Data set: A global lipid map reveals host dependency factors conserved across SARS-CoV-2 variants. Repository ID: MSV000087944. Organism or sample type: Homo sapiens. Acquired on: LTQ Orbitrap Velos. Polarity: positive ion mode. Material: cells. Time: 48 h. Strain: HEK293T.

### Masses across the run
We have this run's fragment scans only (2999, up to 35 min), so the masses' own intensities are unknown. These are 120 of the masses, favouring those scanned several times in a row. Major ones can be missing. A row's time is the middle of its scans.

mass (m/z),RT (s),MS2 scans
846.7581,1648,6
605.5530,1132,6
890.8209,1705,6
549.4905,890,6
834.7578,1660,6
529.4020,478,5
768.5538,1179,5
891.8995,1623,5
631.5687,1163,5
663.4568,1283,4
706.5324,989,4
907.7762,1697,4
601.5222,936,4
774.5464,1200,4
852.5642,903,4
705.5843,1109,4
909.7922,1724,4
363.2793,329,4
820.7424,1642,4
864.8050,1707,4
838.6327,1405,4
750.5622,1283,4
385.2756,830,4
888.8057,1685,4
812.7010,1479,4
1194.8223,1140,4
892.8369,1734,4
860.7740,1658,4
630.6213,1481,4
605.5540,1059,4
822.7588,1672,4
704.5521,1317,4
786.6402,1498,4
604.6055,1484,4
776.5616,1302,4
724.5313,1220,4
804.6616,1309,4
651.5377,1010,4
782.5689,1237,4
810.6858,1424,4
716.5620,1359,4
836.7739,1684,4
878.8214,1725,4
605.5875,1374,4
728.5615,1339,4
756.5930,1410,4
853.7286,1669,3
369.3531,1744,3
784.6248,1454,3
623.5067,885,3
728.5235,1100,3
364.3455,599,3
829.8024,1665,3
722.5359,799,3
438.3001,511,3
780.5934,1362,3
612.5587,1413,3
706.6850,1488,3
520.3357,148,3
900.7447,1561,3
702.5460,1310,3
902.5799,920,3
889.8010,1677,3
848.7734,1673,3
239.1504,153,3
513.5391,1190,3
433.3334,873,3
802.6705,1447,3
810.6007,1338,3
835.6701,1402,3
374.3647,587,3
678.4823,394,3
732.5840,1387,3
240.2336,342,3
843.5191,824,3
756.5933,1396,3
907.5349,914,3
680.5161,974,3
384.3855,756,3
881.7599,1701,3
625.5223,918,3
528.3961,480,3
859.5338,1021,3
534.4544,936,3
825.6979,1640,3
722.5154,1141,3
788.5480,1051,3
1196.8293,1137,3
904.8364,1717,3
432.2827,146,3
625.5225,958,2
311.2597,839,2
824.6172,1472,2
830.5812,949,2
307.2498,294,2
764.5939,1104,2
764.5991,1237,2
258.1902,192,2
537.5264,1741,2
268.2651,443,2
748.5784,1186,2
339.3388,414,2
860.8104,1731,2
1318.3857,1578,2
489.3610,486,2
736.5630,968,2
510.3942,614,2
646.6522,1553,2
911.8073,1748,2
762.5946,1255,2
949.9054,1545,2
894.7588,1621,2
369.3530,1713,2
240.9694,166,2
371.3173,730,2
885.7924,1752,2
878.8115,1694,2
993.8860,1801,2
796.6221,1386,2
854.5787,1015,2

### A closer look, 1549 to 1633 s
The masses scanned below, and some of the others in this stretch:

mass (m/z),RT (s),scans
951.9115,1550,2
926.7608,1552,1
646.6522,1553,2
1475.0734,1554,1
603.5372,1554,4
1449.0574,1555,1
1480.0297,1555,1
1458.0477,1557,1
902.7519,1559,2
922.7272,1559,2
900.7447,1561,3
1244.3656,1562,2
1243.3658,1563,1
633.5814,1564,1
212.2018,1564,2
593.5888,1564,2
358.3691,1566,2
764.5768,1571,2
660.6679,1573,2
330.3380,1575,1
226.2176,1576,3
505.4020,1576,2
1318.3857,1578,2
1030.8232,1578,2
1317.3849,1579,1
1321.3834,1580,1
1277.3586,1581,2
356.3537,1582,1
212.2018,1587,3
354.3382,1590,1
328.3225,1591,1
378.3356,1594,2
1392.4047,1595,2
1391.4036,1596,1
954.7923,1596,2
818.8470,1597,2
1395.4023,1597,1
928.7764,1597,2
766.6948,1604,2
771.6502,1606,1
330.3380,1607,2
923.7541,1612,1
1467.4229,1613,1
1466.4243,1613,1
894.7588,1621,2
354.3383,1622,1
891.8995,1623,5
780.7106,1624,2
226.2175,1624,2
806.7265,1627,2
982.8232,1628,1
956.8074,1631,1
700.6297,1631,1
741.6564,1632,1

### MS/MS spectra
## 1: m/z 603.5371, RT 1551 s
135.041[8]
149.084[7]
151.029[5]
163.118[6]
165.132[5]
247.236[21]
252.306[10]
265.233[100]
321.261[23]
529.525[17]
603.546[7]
Composition C39H71O4+; not identified further. This scan alone may not settle the call. Some main peaks are unassigned, so the spectrum may be mixed.

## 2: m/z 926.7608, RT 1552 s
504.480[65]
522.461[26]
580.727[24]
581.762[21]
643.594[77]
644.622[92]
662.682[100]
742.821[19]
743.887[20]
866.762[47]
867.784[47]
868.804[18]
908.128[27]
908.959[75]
Tentatively the lipid PC 46:2 (C54H104NO8P, [M+H]+). This ion alone may not settle the call.
Assigned peaks:
  504.480: C33H62NO2+
  643.594: C42H77NO3+•
  644.622: C39H82NO5+
  662.682: C44H88NO2+
  742.821: C52H104N+

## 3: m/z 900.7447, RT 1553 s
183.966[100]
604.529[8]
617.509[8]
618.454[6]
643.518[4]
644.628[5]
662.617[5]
Best ion formula, uncertain: C52H103NO8P+.
Assigned peaks:
  183.966: C2H3NO7P+
  618.454: C33H65NO7P+

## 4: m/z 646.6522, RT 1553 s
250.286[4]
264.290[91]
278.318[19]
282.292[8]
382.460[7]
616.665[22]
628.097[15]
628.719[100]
Composition C43H84NO2+; not identified further. This scan alone may not settle the call. Some main peaks are unassigned, so the spectrum may be mixed.

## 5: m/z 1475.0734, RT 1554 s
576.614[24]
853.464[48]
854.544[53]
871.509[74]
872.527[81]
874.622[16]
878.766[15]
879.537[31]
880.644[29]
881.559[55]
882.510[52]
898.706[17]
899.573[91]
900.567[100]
Best ion formula, uncertain: C81H154NO17P2+. This scan alone may not settle the call. Some main peaks are unassigned, so the spectrum may be mixed.

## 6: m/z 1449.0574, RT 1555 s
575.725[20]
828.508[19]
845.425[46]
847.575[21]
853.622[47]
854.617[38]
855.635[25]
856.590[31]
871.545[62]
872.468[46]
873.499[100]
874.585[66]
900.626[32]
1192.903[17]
Best ion formula, uncertain: C79H152NO17P2+. Some main peaks are unassigned, so the spectrum may be mixed.

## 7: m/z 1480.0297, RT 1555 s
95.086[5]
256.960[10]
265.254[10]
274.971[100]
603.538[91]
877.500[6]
Ion C81H150NaO17P2+, likely [M+Na]+ of C81H150O17P2; structure open. Class: Glycerophospholipids.
Assigned peaks:
  95.086: C7H11+
  256.960: C3H8NaO8P2+
  265.254: C18H33O+
  274.971: C3H10NaO9P2+

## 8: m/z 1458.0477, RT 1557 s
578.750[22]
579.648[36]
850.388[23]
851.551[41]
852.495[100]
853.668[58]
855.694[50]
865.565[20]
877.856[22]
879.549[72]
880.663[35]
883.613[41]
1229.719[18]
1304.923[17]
Comes out with scan 7, and the two masses fit one molecule, C81H150O17P2, as [M+Na]+ there and [M+H]+ here. So this ion is probably C81H151O17P2+.

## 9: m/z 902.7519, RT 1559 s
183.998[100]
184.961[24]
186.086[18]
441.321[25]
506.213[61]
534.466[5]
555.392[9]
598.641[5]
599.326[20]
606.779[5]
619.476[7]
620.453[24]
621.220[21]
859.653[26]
Best ion formula, uncertain: C52H103NO8P+. What was isolated is the M+2 isotope of that ion.

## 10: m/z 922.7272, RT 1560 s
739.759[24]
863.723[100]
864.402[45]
Best ion formula, uncertain: C52H102NNaO8P+. This ion alone may not settle the call.

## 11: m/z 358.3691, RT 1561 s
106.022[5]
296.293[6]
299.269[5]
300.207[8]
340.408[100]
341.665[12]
Best ion formula, uncertain: C22H48NO2+.

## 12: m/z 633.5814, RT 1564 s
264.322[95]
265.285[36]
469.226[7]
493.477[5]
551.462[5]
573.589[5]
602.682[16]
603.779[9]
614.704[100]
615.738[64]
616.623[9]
Composition C39H78NaO4+; not identified further. This ion alone may not settle the call.

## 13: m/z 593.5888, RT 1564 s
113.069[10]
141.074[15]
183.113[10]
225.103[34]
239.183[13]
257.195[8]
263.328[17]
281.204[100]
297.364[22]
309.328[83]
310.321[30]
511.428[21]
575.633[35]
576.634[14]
Best ion formula, uncertain: C39H77O3+. This ion alone may not settle the call. Some main peaks are unassigned, so the spectrum may be mixed.

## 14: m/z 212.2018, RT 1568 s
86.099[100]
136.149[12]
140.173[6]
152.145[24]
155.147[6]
Best ion formula, uncertain: C13H26NO+. This scan alone may not settle the call. Some main peaks are unassigned, so the spectrum may be mixed.

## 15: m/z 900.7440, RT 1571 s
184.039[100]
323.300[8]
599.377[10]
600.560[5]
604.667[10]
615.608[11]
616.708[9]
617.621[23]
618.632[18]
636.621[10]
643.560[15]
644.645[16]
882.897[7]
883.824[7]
Composition C52H103NO8P+; not identified further. This scan alone may not settle the call.

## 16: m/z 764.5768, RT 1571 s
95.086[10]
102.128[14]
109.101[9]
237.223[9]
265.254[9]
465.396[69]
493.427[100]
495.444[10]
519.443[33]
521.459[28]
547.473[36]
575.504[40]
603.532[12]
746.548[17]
Fragments with one fitting formula: 109.101 C8H13+, 102.128 C6H16N+, 95.086 C7H11+.

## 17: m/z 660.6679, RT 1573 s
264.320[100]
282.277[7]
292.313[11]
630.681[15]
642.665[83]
Best ion formula, uncertain: C44H86NO2+. Some main peaks are unassigned, so the spectrum may be mixed.

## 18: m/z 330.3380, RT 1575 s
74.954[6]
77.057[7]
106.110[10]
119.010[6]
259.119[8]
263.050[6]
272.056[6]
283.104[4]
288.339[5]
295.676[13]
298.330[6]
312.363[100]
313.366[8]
Best ion formula, uncertain: C20H44NO2+. Some main peaks are unassigned, so the spectrum may be mixed.

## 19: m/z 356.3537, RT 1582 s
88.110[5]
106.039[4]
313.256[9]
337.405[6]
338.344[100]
Ion C22H46NO2+, likely [M+H]+ of C22H45NO2; structure open.
Assigned peaks:
  338.344: C22H44NO+

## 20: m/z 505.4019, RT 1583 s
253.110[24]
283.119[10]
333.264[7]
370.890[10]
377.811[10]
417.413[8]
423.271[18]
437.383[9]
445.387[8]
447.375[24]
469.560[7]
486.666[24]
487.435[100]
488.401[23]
Best ion formula, uncertain: C30H53N2O4+. This scan alone may not settle the call.

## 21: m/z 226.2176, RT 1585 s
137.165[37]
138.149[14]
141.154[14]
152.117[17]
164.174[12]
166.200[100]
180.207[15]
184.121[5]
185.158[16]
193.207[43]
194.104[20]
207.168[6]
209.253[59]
Best ion formula, uncertain: C14H28NO+. This scan alone may not settle the call. Some main peaks are unassigned, so the spectrum may be mixed.

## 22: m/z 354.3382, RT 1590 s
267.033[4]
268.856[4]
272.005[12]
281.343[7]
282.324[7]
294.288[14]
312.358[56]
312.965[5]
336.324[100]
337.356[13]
Best ion formula, uncertain: C22H44NO2+.

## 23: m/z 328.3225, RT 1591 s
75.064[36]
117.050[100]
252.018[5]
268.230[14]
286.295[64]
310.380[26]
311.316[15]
Composition C20H42NO2+; not identified further. Some main peaks are unassigned, so the spectrum may be mixed.

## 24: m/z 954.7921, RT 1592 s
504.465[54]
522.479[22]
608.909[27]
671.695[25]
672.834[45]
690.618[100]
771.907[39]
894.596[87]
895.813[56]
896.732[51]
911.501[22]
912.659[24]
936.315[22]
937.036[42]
Best ion formula, uncertain: C56H109NO8P+. This ion alone may not settle the call.

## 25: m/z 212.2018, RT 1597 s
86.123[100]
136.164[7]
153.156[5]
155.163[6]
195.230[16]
Best ion formula, uncertain: C13H26NO+. Some main peaks are unassigned, so the spectrum may be mixed.

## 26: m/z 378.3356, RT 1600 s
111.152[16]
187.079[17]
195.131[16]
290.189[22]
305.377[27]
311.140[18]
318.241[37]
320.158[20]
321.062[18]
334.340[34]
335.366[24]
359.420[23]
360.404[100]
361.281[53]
Composition C22H45NNaO2+; not identified further. This ion alone may not settle the call. Some main peaks are unassigned, so the spectrum may be mixed.

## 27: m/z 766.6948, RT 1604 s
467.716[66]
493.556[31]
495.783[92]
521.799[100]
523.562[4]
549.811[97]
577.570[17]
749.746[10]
Composition C47H92NO6+; not identified further. This scan alone may not settle the call. Some main peaks are unassigned, so the spectrum may be mixed.

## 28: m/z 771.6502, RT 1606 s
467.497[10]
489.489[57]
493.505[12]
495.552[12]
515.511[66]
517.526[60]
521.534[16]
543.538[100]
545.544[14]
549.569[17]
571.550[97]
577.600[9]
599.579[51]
Best ion formula, uncertain: C47H88NaO6+.
Assigned peaks:
  495.552: C34H71O+
  543.538: C34H71O4+
  571.550: C39H71O2+

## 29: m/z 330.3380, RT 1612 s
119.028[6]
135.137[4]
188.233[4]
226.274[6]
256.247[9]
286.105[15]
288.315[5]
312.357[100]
Best ion formula, uncertain: C20H44NO2+. Some main peaks are unassigned, so the spectrum may be mixed.

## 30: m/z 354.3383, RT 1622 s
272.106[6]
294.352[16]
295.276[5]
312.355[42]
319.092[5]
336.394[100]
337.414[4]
Best ion formula, uncertain: C22H44NO2+. Some main peaks are unassigned, so the spectrum may be mixed.

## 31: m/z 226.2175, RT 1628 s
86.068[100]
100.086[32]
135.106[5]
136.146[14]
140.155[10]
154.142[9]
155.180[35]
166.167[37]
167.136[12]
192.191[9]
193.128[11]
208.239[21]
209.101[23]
Best ion formula, uncertain: C14H28NO+. This scan alone may not settle the call. Some main peaks are unassigned, so the spectrum may be mixed.

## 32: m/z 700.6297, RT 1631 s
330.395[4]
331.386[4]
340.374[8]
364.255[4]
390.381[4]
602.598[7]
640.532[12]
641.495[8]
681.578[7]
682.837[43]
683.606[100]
Best ion formula, uncertain: C42H86NO4S+.
Assigned peaks:
  683.606: C42H83O4S+

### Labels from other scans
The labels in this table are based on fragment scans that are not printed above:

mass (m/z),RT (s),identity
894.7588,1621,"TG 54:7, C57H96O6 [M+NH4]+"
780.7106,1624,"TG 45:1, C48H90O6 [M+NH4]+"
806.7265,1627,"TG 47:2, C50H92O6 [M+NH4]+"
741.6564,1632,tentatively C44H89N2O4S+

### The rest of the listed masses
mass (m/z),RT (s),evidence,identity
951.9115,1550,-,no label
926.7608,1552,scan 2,"tentatively PC 46:2, C54H104NO8P [M+H]+"
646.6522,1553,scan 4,probably C43H84NO2+ (the spectrum may be mixed)
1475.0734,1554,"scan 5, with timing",probably [M+NH4]+ of the molecule that gives 1480.0297 (C81H150O17P2)
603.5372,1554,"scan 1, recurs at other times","probably C39H71O4+ (the spectrum may be mixed) (perhaps background, or a peak's tail)"
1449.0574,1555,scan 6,tentatively C79H152NO17P2+ (the spectrum may be mixed)
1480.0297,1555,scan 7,probably C81H150O17P2 [M+Na]+
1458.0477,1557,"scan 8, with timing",probably [M+H]+ of the molecule that gives 1480.0297 (C81H150O17P2)
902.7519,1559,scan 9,perhaps an isotope peak of C52H103NO8P+
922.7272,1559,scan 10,tentatively C52H102NNaO8P+
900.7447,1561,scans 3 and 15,tentatively C52H103NO8P+
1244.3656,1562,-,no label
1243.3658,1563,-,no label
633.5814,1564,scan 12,probably C39H78NaO4+
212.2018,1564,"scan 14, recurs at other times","tentatively C13H26NO+ (the spectrum may be mixed) (perhaps background, or a peak's tail)"
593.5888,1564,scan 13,tentatively C39H77O3+ (the spectrum may be mixed)
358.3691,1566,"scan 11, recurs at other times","tentatively C22H48NO2+ (perhaps background, or a peak's tail)"
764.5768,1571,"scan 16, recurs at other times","no label (perhaps background, or a peak's tail)"
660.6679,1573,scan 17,tentatively C44H86NO2+ (the spectrum may be mixed)
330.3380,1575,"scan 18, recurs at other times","tentatively C20H44NO2+ (the spectrum may be mixed) (perhaps background, or a peak's tail)"
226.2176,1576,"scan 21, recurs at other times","tentatively C14H28NO+ (the spectrum may be mixed) (perhaps background, or a peak's tail)"
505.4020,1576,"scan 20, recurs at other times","tentatively C30H53N2O4+ (perhaps background, or a peak's tail)"
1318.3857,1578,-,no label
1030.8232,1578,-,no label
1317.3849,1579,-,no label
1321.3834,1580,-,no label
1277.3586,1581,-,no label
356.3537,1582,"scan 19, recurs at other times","probably C22H45NO2 [M+H]+ (perhaps background, or a peak's tail)"
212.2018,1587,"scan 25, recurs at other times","tentatively C13H26NO+ (the spectrum may be mixed) (perhaps background, or a peak's tail)"
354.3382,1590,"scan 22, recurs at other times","tentatively C22H44NO2+ (perhaps background, or a peak's tail)"
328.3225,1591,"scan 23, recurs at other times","probably C20H42NO2+ (the spectrum may be mixed) (perhaps background, or a peak's tail)"
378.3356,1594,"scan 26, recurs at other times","probably C22H45NNaO2+ (the spectrum may be mixed) (perhaps background, or a peak's tail)"
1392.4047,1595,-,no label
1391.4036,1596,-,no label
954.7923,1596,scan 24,tentatively C56H109NO8P+
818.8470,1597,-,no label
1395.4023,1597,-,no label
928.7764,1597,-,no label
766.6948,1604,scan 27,probably C47H92NO6+ (the spectrum may be mixed)
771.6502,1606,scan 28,tentatively C47H88NaO6+
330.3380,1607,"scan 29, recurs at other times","tentatively C20H44NO2+ (the spectrum may be mixed) (perhaps background, or a peak's tail)"
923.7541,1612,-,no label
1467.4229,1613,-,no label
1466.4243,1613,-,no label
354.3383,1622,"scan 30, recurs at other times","tentatively C22H44NO2+ (the spectrum may be mixed) (perhaps background, or a peak's tail)"
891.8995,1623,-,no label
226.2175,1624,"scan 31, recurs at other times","tentatively C14H28NO+ (the spectrum may be mixed) (perhaps background, or a peak's tail)"
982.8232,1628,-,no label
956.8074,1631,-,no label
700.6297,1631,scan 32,tentatively C42H86NO4S+

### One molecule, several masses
- At 1555 s, 3 masses probably come from one molecule, C81H150O17P2: 1480.0297 [M+Na]+, 1458.0477 [M+H]+ and 1475.0734 [M+NH4]+.